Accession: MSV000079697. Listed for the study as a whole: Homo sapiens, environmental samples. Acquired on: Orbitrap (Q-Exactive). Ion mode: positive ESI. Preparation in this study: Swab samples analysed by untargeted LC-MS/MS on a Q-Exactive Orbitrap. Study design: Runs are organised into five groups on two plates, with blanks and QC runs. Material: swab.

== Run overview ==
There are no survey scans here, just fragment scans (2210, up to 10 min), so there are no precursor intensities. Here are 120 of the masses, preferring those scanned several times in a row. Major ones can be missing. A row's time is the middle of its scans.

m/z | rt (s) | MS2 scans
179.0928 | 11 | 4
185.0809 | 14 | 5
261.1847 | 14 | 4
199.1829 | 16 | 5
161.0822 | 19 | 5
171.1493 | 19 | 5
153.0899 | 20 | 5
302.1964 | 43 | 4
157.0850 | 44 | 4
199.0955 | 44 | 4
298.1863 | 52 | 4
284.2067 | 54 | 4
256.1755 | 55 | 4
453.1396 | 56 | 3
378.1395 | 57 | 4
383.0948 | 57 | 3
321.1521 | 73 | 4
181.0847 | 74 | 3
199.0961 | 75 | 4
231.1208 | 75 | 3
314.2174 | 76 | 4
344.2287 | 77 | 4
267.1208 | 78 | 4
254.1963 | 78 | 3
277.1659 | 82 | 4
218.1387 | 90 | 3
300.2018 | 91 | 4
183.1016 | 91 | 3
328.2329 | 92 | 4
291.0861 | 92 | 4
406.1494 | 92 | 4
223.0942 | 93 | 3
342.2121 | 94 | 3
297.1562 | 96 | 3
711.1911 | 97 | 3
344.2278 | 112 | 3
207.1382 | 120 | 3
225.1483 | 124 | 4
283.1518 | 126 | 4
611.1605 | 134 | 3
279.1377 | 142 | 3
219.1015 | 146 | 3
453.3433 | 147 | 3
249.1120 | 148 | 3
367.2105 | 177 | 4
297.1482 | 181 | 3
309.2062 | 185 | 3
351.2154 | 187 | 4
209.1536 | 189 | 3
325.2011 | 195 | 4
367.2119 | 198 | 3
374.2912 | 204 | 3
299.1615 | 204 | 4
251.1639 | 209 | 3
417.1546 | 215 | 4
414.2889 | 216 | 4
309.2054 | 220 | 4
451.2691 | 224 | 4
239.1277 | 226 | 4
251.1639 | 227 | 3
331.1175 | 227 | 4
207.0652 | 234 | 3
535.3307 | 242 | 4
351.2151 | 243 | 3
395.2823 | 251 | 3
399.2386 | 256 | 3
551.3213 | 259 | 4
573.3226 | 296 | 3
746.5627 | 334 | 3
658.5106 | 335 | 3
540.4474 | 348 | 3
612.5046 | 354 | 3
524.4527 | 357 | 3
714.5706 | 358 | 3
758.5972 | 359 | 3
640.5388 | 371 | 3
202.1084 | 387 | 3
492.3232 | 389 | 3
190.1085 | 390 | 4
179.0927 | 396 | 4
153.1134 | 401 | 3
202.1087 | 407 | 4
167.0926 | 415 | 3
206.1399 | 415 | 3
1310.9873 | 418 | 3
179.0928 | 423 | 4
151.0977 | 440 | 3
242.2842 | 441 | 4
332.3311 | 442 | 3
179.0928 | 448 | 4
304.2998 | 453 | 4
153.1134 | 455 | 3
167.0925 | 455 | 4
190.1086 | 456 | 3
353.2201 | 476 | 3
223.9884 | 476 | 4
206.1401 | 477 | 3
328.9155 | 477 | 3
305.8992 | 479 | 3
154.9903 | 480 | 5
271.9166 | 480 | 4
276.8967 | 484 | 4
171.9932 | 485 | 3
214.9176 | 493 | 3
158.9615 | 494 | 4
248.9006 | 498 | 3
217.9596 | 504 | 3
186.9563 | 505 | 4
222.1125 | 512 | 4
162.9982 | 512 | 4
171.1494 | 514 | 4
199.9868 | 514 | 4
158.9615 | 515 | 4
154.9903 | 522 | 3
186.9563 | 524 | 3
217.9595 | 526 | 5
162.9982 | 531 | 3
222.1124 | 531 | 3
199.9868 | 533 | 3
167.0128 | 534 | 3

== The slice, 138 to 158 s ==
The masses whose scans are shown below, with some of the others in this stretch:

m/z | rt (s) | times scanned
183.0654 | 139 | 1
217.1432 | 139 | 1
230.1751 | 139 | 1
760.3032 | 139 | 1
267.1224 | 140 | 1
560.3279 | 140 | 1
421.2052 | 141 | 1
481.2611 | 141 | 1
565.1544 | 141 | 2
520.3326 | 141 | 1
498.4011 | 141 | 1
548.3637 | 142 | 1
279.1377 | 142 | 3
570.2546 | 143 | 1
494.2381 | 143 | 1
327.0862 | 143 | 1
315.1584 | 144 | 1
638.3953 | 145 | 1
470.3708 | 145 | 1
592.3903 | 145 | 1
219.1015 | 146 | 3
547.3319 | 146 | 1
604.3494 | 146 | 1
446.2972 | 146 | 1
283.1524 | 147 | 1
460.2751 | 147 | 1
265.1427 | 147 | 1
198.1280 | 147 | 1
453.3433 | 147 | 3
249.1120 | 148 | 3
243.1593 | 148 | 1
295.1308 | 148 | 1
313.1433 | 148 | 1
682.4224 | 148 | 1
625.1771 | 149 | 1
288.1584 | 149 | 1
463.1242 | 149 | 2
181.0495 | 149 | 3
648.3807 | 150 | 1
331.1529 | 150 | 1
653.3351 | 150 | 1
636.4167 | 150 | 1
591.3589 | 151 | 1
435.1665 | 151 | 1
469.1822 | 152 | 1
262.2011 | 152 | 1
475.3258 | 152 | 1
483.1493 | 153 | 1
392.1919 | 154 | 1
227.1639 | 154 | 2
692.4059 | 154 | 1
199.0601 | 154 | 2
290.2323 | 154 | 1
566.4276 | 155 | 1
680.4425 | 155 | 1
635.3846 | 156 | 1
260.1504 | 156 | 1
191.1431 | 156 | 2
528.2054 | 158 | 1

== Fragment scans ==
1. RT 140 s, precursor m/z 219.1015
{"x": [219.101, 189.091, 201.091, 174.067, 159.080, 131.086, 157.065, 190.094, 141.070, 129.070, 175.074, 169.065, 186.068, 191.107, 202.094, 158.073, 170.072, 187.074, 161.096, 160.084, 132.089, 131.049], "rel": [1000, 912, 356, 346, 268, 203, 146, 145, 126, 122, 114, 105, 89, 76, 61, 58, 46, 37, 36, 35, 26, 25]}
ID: Composition C13H15O3+; not identified further. Possibly formed in the source.
Annotated peaks: 129.070 = C10H9+ (loss of C3H6O3); 131.086 = C10H11+ (loss of C3H4O3); 141.070 = C11H9+ (loss of C2H6O3); 157.065 = C11H9O+ (loss of C2H6O2); 159.080 = C11H11O+ (loss of C2H4O2); 169.065 = C12H9O+; 174.067 = C11H10O2+•; 175.074 = C11H11O2+ (loss of C2H4O); 187.074 = C12H11O2+ (loss of CH4O); 189.091 = C12H13O2+ (loss of CH2O); 191.107 = C12H15O2+ (loss of CO); 201.091 = C13H13O2+ (loss of H2O); 219.101 = precursor

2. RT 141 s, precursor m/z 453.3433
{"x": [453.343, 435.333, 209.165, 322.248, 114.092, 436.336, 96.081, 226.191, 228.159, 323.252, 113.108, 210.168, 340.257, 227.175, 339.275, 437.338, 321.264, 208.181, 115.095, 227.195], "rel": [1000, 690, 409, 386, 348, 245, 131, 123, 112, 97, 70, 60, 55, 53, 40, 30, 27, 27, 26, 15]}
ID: Composition C24H45N4O4+; not identified further.
Annotated peaks: 96.081 = C6H10N+; 113.108 = C6H13N2+; 114.092 = C6H12NO+; 209.165 = C12H21N2O+; 226.191 = C12H24N3O+; 227.175 = C12H23N2O2+; 228.159 = C12H22NO3+; 322.248 = C18H32N3O2+ (loss of C6H13NO2); 339.275 = C18H35N4O2+ (loss of C6H10O2); 435.333 = C24H43N4O3+ (loss of H2O); 453.343 = precursor

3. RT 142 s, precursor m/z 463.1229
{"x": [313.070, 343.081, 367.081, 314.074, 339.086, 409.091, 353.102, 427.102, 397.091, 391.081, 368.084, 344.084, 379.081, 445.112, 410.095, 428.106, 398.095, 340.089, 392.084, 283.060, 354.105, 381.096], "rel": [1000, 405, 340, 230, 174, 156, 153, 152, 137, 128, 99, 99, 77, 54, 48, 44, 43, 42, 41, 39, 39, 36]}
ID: Composition C22H23O11+; not identified further. Class: Flavonoids.
Annotated peaks: 313.070 = C17H13O6+ (loss of C5H10O5); 339.086 = C19H15O6+ (loss of C3H8O5); 343.081 = C18H15O7+ (loss of C4H8O4); 353.102 = C20H17O6+ (loss of C2H6O5); 367.081 = C20H15O7+; 379.081 = C21H15O7+; 391.081 = C22H15O7+; 397.091 = C21H17O8+; 409.091 = C22H17O8+ (loss of 3 H2O); 427.102 = C22H19O9+ (loss of 2 H2O); 445.112 = C22H21O10+ (loss of H2O)

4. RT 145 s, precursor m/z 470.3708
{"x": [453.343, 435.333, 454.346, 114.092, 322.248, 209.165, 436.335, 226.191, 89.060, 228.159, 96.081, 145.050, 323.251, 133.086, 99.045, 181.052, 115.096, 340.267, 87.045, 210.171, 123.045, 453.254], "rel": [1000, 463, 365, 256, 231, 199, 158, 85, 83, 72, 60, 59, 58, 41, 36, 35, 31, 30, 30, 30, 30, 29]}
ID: Tentatively O=C1CCCCCNC(=O)CCCCCNC(=O)CCCCCNC(=O)CCCCCN1 (C24H44N4O4, [M+NH4]+).
Annotated peaks: 96.081 = C6H10N+; 114.092 = C6H12NO+; 145.050 = C6H9O4+; 209.165 = C12H21N2O+; 226.191 = C12H24N3O+; 228.159 = C12H22NO3+; 322.248 = C18H32N3O2+ (loss of C6H16N2O2); 435.333 = C24H43N4O3+ (loss of H2O + NH3); 453.343 = C24H45N4O4+ (loss of NH3)
Ranked candidates for C24H44N4O4 [M+NH4]+: 0.59 O=C1CCCCCNC(=O)CCCCCNC(=O)CCCCCNC(=O)CCCCCN1; 0.41 other

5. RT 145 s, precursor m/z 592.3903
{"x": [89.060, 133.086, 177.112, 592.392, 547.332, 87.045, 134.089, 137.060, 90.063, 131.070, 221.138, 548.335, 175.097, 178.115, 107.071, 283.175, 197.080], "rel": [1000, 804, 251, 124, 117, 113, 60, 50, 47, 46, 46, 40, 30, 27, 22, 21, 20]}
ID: Likely formula C26H54O13 ([M+NH4]+, ion C26H58NO13+).
Annotated peaks: 87.045 = C4H7O2+; 89.060 = C4H9O2+; 131.070 = C6H11O3+; 133.086 = C6H13O3+; 137.060 = C8H9O2+; 177.112 = C8H17O4+; 221.138 = C10H21O5+; 547.332 = C24H51O13+ (loss of C2H7N); 592.392 = precursor
Ranked candidates for C26H54O13 [M+NH4]+: 0.43 CCOCCOCCOCCOCCOCCOCCOCCOCCOCCOCCOCCOCCO; 0.05 OCCOCCOCCOCCOCCOCCCCOCCOCCOCCOCCOCCOCCO; 0.52 other

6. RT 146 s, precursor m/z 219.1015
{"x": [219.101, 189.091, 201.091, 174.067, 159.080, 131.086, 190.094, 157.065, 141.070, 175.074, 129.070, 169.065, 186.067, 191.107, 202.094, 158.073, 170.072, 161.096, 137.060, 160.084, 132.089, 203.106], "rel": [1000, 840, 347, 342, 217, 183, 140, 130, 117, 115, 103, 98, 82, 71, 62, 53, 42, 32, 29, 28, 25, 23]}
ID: Composition C13H15O3+; not identified further. Possibly formed in the source.
Annotated peaks: 129.070 = C10H9+ (loss of C3H6O3); 131.086 = C10H11+ (loss of C3H4O3); 141.070 = C11H9+ (loss of C2H6O3); 157.065 = C11H9O+ (loss of C2H6O2); 159.080 = C11H11O+ (loss of C2H4O2); 169.065 = C12H9O+; 174.067 = C11H10O2+•; 189.091 = C12H13O2+ (loss of CH2O); 191.107 = C12H15O2+ (loss of CO); 201.091 = C13H13O2+ (loss of H2O); 219.101 = precursor

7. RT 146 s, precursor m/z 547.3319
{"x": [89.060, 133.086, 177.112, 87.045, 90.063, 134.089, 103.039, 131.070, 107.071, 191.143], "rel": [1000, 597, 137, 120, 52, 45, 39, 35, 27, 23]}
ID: [M+H]+ of C24H50O13, probably dodecaethylene glycol, OCCOCCOCCOCCOCCOCCOCCOCCOCCOCCOCCOCCO.
Annotated peaks: 87.045 = C4H7O2+; 89.060 = C4H9O2+; 133.086 = C6H13O3+; 177.112 = C8H17O4+
Ranked candidates for C24H50O13 [M+H]+: 0.83 dodecaethylene glycol, OCCOCCOCCOCCOCCOCCOCCOCCOCCOCCOCCOCCO; 0.17 other

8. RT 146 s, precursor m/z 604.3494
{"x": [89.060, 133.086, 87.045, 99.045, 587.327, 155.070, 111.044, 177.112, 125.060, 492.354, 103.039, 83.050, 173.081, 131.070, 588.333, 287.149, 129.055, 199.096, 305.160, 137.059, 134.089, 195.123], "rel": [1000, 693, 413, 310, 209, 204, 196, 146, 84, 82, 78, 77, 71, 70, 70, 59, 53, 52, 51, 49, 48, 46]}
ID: Small ions: 155.070 C8H11O3+, 133.086 C6H13O3+, 131.070 C6H11O3+, 129.055 C6H9O3+, 125.060 C7H9O2+, 111.044 C6H7O2+, 103.039 C4H7O3+, 99.045 C5H7O2+, 89.060 C4H9O2+, 87.045 C4H7O2+, 83.050 C5H7O+. Often a marker: 133.086 (polyethylene glycol unit), 89.060 (polyethylene glycol unit); isomers are possible. Tentative formulas, best first: C33H50NO9+ 0.20.

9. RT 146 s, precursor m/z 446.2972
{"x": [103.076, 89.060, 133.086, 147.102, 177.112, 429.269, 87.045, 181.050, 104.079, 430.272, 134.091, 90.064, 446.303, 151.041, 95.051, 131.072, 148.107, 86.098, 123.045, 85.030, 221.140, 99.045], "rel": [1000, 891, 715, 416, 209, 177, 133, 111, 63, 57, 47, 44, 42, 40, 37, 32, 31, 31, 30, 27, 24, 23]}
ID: Likely formula C19H40O10 ([M+NH4]+, ion C19H44NO10+). Class: Organooxygen compounds.
Annotated peaks: 87.045 = C4H7O2+; 89.060 = C4H9O2+; 103.076 = C5H11O2+; 133.086 = C6H13O3+; 147.102 = C7H15O3+; 177.112 = C8H17O4+; 181.050 = C9H9O4+; 429.269 = C19H41O10+ (loss of NH3)
Ranked candidates for C19H40O10 [M+NH4]+: 0.50 nonaethylene glycol monomethyl ether, COCCOCCOCCOCCOCCOCCOCCOCCOCCO; 0.50 other

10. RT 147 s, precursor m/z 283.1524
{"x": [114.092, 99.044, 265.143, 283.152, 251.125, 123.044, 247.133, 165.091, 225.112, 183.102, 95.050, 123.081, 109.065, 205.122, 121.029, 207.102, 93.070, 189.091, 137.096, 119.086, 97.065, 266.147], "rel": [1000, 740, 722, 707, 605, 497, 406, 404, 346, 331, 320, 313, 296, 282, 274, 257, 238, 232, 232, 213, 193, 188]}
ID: Neutral losses: H2O to 265.143, 2 H2O to 247.133. Small ions: 137.096 C9H13O+, 123.081 C8H11O+, 119.086 C9H11+, 114.092 C6H12NO+, 109.065 C7H9O+, 99.044 C5H7O2+, 97.065 C6H9O+, 93.070 C7H9+.

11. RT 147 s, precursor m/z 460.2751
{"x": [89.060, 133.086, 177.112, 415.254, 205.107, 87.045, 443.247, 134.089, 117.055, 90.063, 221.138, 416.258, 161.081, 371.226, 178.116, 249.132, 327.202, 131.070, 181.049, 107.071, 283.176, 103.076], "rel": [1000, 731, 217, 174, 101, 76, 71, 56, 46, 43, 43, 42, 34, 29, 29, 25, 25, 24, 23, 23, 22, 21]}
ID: Likely formula C19H38O11 ([M+NH4]+, ion C19H42NO11+). Class: Carboxylic acids and derivatives.
Annotated peaks: 87.045 = C4H7O2+; 89.060 = C4H9O2+; 117.055 = C5H9O3+; 133.086 = C6H13O3+; 177.112 = C8H17O4+; 205.107 = C9H17O5+; 221.138 = C10H21O5+; 415.254 = C18H39O10+ (loss of CH3NO); 443.247 = C19H39O11+ (loss of NH3)
Ranked candidates for C19H38O11 [M+NH4]+: 0.18 O=COCCOCCOCCOCCOCCOCCOCCOCCOCCO (in silico); 0.12 O=C(O)CCOCCOCCOCCOCCOCCOCCOCCOCCO; 0.70 other

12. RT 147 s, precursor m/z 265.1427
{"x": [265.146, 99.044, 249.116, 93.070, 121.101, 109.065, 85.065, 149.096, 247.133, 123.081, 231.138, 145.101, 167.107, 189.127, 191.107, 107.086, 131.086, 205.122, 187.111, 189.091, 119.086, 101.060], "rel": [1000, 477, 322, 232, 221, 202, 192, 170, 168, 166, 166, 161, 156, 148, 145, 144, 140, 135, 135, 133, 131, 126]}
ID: Neutral losses: H2O to 247.133, C2H4O2 to 205.122, C6H10O4 to 119.086. Small ions: 149.096 C10H13O+, 145.101 C11H13+, 131.086 C10H11+, 123.081 C8H11O+, 121.101 C9H13+, 119.086 C9H11+, 109.065 C7H9O+, 107.086 C8H11+, 101.060 C5H9O2+, 99.044 C5H7O2+, 93.070 C7H9+, 85.065 C5H9O+.

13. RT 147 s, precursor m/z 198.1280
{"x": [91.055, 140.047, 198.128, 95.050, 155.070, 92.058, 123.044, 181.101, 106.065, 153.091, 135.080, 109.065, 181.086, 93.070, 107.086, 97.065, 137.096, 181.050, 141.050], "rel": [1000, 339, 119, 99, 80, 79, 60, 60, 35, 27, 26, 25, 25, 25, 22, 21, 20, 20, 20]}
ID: Composition C14H16N+; not identified further.
Annotated peaks: 91.055 = C7H7+ (loss of C7H9N); 181.101 = C14H13+ (loss of NH3); 198.128 = precursor

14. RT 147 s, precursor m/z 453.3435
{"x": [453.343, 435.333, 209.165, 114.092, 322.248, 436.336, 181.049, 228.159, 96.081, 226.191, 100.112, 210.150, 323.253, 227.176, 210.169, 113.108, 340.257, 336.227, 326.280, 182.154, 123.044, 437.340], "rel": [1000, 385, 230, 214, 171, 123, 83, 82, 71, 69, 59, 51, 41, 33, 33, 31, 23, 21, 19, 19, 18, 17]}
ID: Appears at about the same time as scan 4, and together they fit one molecule, C24H44N4O4, as [M+NH4]+ there and [M+H]+ here. The ion is then C24H45N4O4+.
Annotated peaks: 96.081 = C6H10N+; 100.112 = C6H14N+; 113.108 = C6H13N2+; 114.092 = C6H12NO+; 123.044 = C7H7O2+; 181.049 = C9H9O4+; 182.154 = C11H20NO+; 209.165 = C12H21N2O+; 210.150 = C12H20NO2+; 226.191 = C12H24N3O+; 227.176 = C12H23N2O2+; 228.159 = C12H22NO3+; 322.248 = C18H32N3O2+ (loss of C6H13NO2); 326.280 = C18H36N3O2+ (loss of C6H9NO2); 435.333 = C24H43N4O3+ (loss of H2O); 453.343 = precursor

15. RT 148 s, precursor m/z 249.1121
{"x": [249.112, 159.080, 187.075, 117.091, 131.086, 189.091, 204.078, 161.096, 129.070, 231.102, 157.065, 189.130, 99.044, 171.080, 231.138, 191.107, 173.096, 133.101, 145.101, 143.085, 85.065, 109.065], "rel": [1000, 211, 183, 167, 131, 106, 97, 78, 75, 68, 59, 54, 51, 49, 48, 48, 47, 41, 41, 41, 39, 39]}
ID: Composition C14H17O4+; not identified further.
Annotated peaks: 85.065 = C5H9O+ (loss of C9H8O3); 99.044 = C5H7O2+ (loss of C9H10O2); 109.065 = C7H9O+ (loss of C7H8O3); 117.091 = C6H13O2+ (loss of C8H4O2); 129.070 = C10H9+ (loss of C4H8O4); 131.086 = C10H11+ (loss of C4H6O4); 133.101 = C10H13+ (loss of C4H4O4); 143.085 = C11H11+ (loss of C3H6O4); 145.101 = C11H13+ (loss of C3H4O4); 157.065 = C11H9O+ (loss of C3H8O3); 159.080 = C11H11O+ (loss of C3H6O3); 161.096 = C11H13O+ (loss of C3H4O3); 171.080 = C12H11O+ (loss of C2H6O3); 173.096 = C12H13O+ (loss of C2H4O3); 187.075 = C12H11O2+ (loss of C2H6O2); 189.091 = C12H13O2+ (loss of C2H4O2); 191.107 = C12H15O2+ (loss of C2H2O2); 204.078 = C12H12O3+•; 231.102 = C14H15O3+ (loss of H2O); 249.112 = precursor

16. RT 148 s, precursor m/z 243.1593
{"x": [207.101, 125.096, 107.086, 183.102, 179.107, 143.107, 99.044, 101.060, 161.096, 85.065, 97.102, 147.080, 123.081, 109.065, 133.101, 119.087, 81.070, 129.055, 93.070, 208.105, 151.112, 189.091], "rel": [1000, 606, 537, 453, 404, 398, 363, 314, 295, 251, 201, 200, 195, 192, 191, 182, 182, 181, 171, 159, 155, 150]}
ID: Neutral losses: C6H10O4 to 97.102. Small ions: 151.112 C10H15O+, 143.107 C8H15O2+, 129.055 C6H9O3+, 125.096 C8H13O+, 123.081 C8H11O+, 109.065 C7H9O+, 107.086 C8H11+, 101.060 C5H9O2+, 99.044 C5H7O2+, 97.102 C7H13+, 93.070 C7H9+, 85.065 C5H9O+, 81.070 C6H9+.

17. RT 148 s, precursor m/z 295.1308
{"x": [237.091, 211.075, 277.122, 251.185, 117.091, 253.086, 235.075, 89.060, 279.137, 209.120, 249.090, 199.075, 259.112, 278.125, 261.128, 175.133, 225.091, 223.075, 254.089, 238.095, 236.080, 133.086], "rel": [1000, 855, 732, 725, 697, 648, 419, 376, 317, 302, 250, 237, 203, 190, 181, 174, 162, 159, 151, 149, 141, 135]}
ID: Tentative formulas, best first: C11H23N2O5S+ 0.58. Top candidate: [M+H]+ of C11H22N2O5S. Under C11H23N2O5S+: fragment formulas: 277.122 C11H21N2O4S+, 259.112 C11H19N2O3S+, 253.086 C8H17N2O5S+, 249.090 C9H17N2O4S+, 237.091 C8H17N2O4S+, 235.075 C8H15N2O4S+, 225.091 C7H17N2O4S+, 223.075 C7H15N2O4S+, 211.075 C6H15N2O4S+, 209.120 C9H21O3S+, 199.075 C5H15N2O4S+, 175.133 C9H19O3+, 133.086 C6H13O3+, 117.091 C6H13O2+, 89.060 C4H9O2+.

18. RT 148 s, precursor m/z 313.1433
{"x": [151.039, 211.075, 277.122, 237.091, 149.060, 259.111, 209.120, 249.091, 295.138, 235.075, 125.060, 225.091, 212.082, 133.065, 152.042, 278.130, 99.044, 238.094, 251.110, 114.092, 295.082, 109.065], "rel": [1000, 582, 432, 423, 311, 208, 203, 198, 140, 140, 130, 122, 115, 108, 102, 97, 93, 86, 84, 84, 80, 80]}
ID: Composition C19H21O4+; not identified further.
Annotated peaks: 99.044 = C5H7O2+; 109.065 = C7H9O+; 125.060 = C7H9O2+ (loss of C12H12O2); 133.065 = C9H9O+ (loss of C10H12O3); 149.060 = C9H9O2+ (loss of C10H12O2); 151.039 = C8H7O3+ (loss of C11H14O); 211.075 = C14H11O2+ (loss of C5H10O2); 225.091 = C15H13O2+ (loss of C4H8O2); 235.075 = C16H11O2+; 237.091 = C16H13O2+ (loss of C3H8O2); 249.091 = C17H13O2+; 259.111 = C19H15O+ (loss of 3 H2O); 277.122 = C19H17O2+ (loss of 2 H2O)

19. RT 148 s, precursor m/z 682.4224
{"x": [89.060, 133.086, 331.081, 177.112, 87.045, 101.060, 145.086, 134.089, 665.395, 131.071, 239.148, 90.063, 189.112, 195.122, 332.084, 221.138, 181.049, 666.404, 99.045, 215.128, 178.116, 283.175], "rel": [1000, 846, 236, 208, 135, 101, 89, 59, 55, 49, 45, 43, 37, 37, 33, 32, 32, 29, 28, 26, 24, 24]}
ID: Likely formula C29H60O16 ([M+NH4]+, ion C29H64NO16+).
Annotated peaks: 87.045 = C4H7O2+; 89.060 = C4H9O2+; 101.060 = C5H9O2+; 131.071 = C6H11O3+; 133.086 = C6H13O3+; 145.086 = C7H13O3+; 177.112 = C8H17O4+; 239.148 = C10H23O6+; 665.395 = C29H61O16+ (loss of NH3)
Ranked candidates for C29H60O16 [M+NH4]+: 0.12 OCCOCCOCCOCCOCCOCCOCCOCC(O)COCCOCCOCCOCCOCCOCCO (in silico); 0.05 COC(O)COCCOCCOCCOCCOCCOCCOCCOCCOCCOCCOCCOCCOCCO; 0.04 OCCOCCOCCOCCOCCOCCOCC(O)CC(O)COCCOCCOCCOCCOCCOCCO (in silico); 0.79 other

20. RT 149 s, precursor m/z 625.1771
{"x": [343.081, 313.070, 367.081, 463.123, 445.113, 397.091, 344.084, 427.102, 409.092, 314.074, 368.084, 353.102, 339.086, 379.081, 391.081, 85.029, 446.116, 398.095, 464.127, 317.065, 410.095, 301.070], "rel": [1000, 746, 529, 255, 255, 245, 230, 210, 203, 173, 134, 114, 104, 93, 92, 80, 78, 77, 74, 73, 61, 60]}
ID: Composition C28H33O16+; not identified further.
Annotated peaks: 85.029 = C4H5O2+; 301.070 = C16H13O6+; 313.070 = C17H13O6+; 317.065 = C16H13O7+; 339.086 = C19H15O6+; 343.081 = C18H15O7+; 353.102 = C20H17O6+; 367.081 = C20H15O7+; 397.091 = C21H17O8+; 427.102 = C22H19O9+ (loss of C6H14O7); 445.113 = C22H21O10+ (loss of C6H12O6); 463.123 = C22H23O11+ (loss of C6H10O5)

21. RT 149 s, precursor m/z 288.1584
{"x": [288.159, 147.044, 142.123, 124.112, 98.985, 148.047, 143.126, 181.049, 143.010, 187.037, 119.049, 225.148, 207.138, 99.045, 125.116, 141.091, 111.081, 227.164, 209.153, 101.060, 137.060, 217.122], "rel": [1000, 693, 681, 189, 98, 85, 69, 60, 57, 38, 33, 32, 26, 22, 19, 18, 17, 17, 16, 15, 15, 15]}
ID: Tentative: Thesinine (C17H21NO3, [M+H]+), O=C(C=Cc1ccc(O)cc1)OCC1CCN2CCCC12, or a close isomer.
Annotated peaks: 119.049 = C8H7O+ (loss of C9H15NO2); 124.112 = C8H14N+ (loss of C9H8O3); 142.123 = C8H16NO+ (loss of C9H6O2); 147.044 = C9H7O2+ (loss of C8H15NO); 288.159 = precursor

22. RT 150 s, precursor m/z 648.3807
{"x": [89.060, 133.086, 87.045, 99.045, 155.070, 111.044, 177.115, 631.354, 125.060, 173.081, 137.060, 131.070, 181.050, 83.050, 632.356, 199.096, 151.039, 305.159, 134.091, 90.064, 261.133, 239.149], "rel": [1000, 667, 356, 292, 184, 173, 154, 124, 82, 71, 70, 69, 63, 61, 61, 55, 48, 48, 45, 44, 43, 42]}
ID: Likely formula C28H54O15 ([M+NH4]+, ion C28H58NO15+).
Annotated peaks: 83.050 = C5H7O+; 87.045 = C4H7O2+; 89.060 = C4H9O2+; 99.045 = C5H7O2+; 111.044 = C6H7O2+; 125.060 = C7H9O2+; 131.070 = C6H11O3+; 133.086 = C6H13O3+; 137.060 = C8H9O2+; 151.039 = C8H7O3+; 155.070 = C8H11O3+; 173.081 = C8H13O4+; 177.115 = C11H15NO+•; 181.050 = C9H9O4+; 199.096 = C10H15O4+; 239.149 = C10H23O6+; 261.133 = C12H21O6+; 305.159 = C14H25O7+; 631.354 = C28H55O15+ (loss of NH3)
Ranked candidates for C28H54O15 [M+NH4]+: 0.14 OCCOCCOCCOCCOCCOCCOC1COC2C(OCCOCCOCCOCCOCCO)COC12 (in silico); 0.86 other

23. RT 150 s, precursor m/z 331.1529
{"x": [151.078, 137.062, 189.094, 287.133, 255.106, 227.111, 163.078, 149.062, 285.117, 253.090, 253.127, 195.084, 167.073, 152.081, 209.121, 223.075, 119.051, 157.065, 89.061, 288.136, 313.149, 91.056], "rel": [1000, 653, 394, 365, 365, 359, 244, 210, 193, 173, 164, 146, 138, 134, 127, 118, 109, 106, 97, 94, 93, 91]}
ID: Composition C19H23O5+; not identified further. This scan alone may not settle the call. Some main peaks are unassigned, so the spectrum may be mixed.

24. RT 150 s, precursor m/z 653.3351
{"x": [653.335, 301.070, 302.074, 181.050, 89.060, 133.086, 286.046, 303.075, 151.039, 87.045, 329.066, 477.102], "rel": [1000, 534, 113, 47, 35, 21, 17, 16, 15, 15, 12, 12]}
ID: Appears at about the same time as scan 22, and together they fit one molecule, C28H54O15, as [M+NH4]+ there and [M+Na]+ here. That would make the ion C28H54NaO15+.
Annotated peaks: 89.060 = C4H9O2+; 181.050 = C9H9O4+; 301.070 = C16H13O6+; 653.335 = precursor

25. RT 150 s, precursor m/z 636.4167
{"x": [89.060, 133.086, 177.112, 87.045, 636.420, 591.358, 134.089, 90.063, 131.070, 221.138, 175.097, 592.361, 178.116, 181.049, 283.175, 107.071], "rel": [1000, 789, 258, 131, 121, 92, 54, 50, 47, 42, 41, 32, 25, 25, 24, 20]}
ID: Likely formula C28H58O14 ([M+NH4]+, ion C28H62NO14+). Class: Organooxygen compounds.
Annotated peaks: 87.045 = C4H7O2+; 89.060 = C4H9O2+; 131.070 = C6H11O3+; 133.086 = C6H13O3+; 175.097 = C8H15O4+; 177.112 = C8H17O4+; 221.138 = C10H21O5+; 591.358 = C26H55O14+ (loss of C2H7N); 636.420 = precursor
Ranked candidates for C28H58O14 [M+NH4]+: 0.19 CCOCCOCCOCCOCCOCCOCCOCCOCCOCCOCCOCCOCCOCCO; 0.13 OCCOCCOCCOCCOCCOCCOCCCCOCCOCCOCCOCCOCCOCCO (in silico); 0.68 other

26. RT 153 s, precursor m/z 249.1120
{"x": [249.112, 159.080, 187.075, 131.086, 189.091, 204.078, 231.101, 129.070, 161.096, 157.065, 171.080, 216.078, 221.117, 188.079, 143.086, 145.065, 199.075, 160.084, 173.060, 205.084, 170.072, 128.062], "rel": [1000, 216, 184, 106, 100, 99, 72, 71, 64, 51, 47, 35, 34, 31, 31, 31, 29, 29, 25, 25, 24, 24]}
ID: Composition C14H17O4+; not identified further.
Annotated peaks: 128.062 = C10H8+•; 129.070 = C10H9+ (loss of C4H8O4); 131.086 = C10H11+ (loss of C4H6O4); 143.086 = C11H11+ (loss of C3H6O4); 145.065 = C10H9O+ (loss of C4H8O3); 157.065 = C11H9O+ (loss of C3H8O3); 159.080 = C11H11O+ (loss of C3H6O3); 161.096 = C11H13O+ (loss of C3H4O3); 170.072 = C12H10O+•; 171.080 = C12H11O+ (loss of C2H6O3); 173.060 = C11H9O2+ (loss of C3H8O2); 187.075 = C12H11O2+ (loss of C2H6O2); 189.091 = C12H13O2+ (loss of C2H4O2); 199.075 = C13H11O2+; 204.078 = C12H12O3+•; 216.078 = C13H12O3+•; 221.117 = C13H17O3+ (loss of CO); 231.101 = C14H15O3+ (loss of H2O); 249.112 = precursor

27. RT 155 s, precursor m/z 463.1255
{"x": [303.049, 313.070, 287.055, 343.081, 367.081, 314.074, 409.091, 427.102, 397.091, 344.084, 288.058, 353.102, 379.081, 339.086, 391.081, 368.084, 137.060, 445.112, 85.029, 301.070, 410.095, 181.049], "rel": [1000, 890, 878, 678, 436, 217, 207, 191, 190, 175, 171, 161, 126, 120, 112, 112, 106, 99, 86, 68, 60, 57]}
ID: Level 3: related to the [M+H-H2O]+ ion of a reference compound, O=C1c2c(O)cc(O)cc2OC(c2ccc(O)c(OC3OC(CO)C(O)C(O)C3O)c2)C1O, with +CH2 (+14.0157 Da). Ion formula C22H23O11+. The link is tentative.
Annotated peaks: 181.049 = C9H9O4+; 287.055 = C15H11O6+ (loss of C7H12O5); 301.070 = C16H13O6+ (loss of C6H10O5); 313.070 = C17H13O6+ (loss of C5H10O5); 339.086 = C19H15O6+ (loss of C3H8O5); 343.081 = C18H15O7+ (loss of C4H8O4); 353.102 = C20H17O6+ (loss of C2H6O5); 367.081 = C20H15O7+; 379.081 = C21H15O7+; 391.081 = C22H15O7+; 397.091 = C21H17O8+; 409.091 = C22H17O8+ (loss of 3 H2O); 427.102 = C22H19O9+ (loss of 2 H2O); 445.112 = C22H21O10+ (loss of H2O)

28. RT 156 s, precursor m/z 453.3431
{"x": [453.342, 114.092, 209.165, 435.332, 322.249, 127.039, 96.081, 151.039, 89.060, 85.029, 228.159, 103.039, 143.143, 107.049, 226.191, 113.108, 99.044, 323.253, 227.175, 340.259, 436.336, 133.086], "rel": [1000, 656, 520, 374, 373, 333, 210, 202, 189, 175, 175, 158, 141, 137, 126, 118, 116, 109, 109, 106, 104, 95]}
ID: Elutes with scan 4, and the two masses fit one molecule, C24H44N4O4, as [M+NH4]+ there and [M+H]+ here. That would make the ion C24H45N4O4+.
Annotated peaks: 85.029 = C4H5O2+; 96.081 = C6H10N+; 99.044 = C5H7O2+; 103.039 = C4H7O3+; 107.049 = C7H7O+; 113.108 = C6H13N2+; 114.092 = C6H12NO+; 127.039 = C6H7O3+; 143.143 = C9H19O+; 151.039 = C8H7O3+; 209.165 = C12H21N2O+; 226.191 = C12H24N3O+; 227.175 = C12H23N2O2+; 228.159 = C12H22NO3+; 322.249 = C18H32N3O2+ (loss of C6H13NO2); 340.259 = C18H34N3O3+ (loss of C6H11NO); 435.332 = C24H43N4O3+ (loss of H2O); 453.342 = precursor

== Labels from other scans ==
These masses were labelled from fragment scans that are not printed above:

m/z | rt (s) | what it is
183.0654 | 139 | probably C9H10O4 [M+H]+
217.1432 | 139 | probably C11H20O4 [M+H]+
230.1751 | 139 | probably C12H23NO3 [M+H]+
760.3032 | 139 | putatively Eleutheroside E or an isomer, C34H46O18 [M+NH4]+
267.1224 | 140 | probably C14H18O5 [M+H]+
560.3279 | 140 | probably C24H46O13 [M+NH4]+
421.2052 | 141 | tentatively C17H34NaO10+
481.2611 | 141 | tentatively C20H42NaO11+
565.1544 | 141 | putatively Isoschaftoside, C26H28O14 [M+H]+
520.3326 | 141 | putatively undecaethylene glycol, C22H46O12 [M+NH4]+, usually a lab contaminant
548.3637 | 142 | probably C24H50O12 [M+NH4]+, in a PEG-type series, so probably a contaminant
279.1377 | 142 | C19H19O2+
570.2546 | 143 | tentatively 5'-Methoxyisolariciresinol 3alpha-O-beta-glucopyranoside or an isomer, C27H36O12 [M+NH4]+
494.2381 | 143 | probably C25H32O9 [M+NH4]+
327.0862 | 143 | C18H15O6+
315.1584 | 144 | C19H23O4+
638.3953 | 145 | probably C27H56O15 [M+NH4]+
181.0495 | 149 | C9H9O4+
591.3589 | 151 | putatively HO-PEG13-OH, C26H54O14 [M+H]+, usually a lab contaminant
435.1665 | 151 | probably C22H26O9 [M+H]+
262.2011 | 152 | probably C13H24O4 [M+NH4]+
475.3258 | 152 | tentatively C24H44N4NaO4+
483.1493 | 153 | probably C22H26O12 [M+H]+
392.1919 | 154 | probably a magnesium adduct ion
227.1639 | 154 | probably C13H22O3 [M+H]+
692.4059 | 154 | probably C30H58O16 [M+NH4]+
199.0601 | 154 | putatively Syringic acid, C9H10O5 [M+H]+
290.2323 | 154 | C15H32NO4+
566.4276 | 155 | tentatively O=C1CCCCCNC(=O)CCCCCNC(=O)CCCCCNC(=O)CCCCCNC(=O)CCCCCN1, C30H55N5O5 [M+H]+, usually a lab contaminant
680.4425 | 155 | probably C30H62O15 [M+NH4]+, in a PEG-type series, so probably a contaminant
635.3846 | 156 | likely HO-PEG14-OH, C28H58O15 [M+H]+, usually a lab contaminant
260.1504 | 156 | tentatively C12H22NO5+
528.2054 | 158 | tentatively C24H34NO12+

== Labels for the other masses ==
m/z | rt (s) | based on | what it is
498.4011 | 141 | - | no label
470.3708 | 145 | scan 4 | tentatively O=C1CCCCCNC(=O)CCCCCNC(=O)CCCCCNC(=O)CCCCCN1, C24H44N4O4 [M+NH4]+, usually a lab contaminant
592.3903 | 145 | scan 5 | probably C26H54O13 [M+NH4]+, in a PEG-type series, so probably a contaminant
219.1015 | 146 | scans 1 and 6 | C13H15O3+
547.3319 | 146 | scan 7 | likely dodecaethylene glycol, C24H50O13 [M+H]+, usually a lab contaminant
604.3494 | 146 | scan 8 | no label
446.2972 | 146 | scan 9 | probably C19H40O10 [M+NH4]+
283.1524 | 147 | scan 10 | no label
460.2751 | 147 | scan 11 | probably C19H38O11 [M+NH4]+
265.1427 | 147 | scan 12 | no label
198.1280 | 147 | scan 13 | C14H16N+
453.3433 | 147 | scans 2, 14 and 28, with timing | probably [M+H]+ of the molecule that gives 470.3708 (tentatively O=C1CCCCCNC(=O)CCCCCNC(=O)CCCCCNC(=O)CCCCCN1), usually a lab contaminant
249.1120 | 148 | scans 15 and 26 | C14H17O4+
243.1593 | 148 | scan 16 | no label
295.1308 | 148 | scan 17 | no label
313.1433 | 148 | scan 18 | C19H21O4+
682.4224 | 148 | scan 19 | probably C29H60O16 [M+NH4]+
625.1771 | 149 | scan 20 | C28H33O16+
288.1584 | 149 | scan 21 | tentatively Thesinine or an isomer, C17H21NO3 [M+H]+
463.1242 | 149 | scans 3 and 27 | C22H23O11+
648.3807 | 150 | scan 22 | probably C28H54O15 [M+NH4]+
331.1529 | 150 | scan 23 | probably C19H23O5+ (the spectrum may be mixed)
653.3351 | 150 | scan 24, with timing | probably [M+Na]+ of the molecule that gives 648.3807 (C28H54O15)
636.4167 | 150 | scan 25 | probably C28H58O14 [M+NH4]+, in a PEG-type series, so probably a contaminant
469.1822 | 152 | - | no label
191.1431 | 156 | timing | probably [M+H-2H2O]+ of the molecule that gives 227.1639 (C13H22O3)

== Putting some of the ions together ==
- At 145 s, 2 masses probably come from one molecule, tentatively O=C1CCCCCNC(=O)CCCCCNC(=O)CCCCCNC(=O)CCCCCN1 (C24H44N4O4), usually a lab contaminant: 470.3708 [M+NH4]+ and 453.3433 [M+H]+.
- At 150 s, 2 masses probably come from one molecule, C28H54O15: 648.3807 [M+NH4]+ and 653.3351 [M+Na]+.
- At 154 s, 2 masses probably come from one molecule, C13H22O3: 227.1639 [M+H]+ and 191.1431 [M+H-2H2O]+.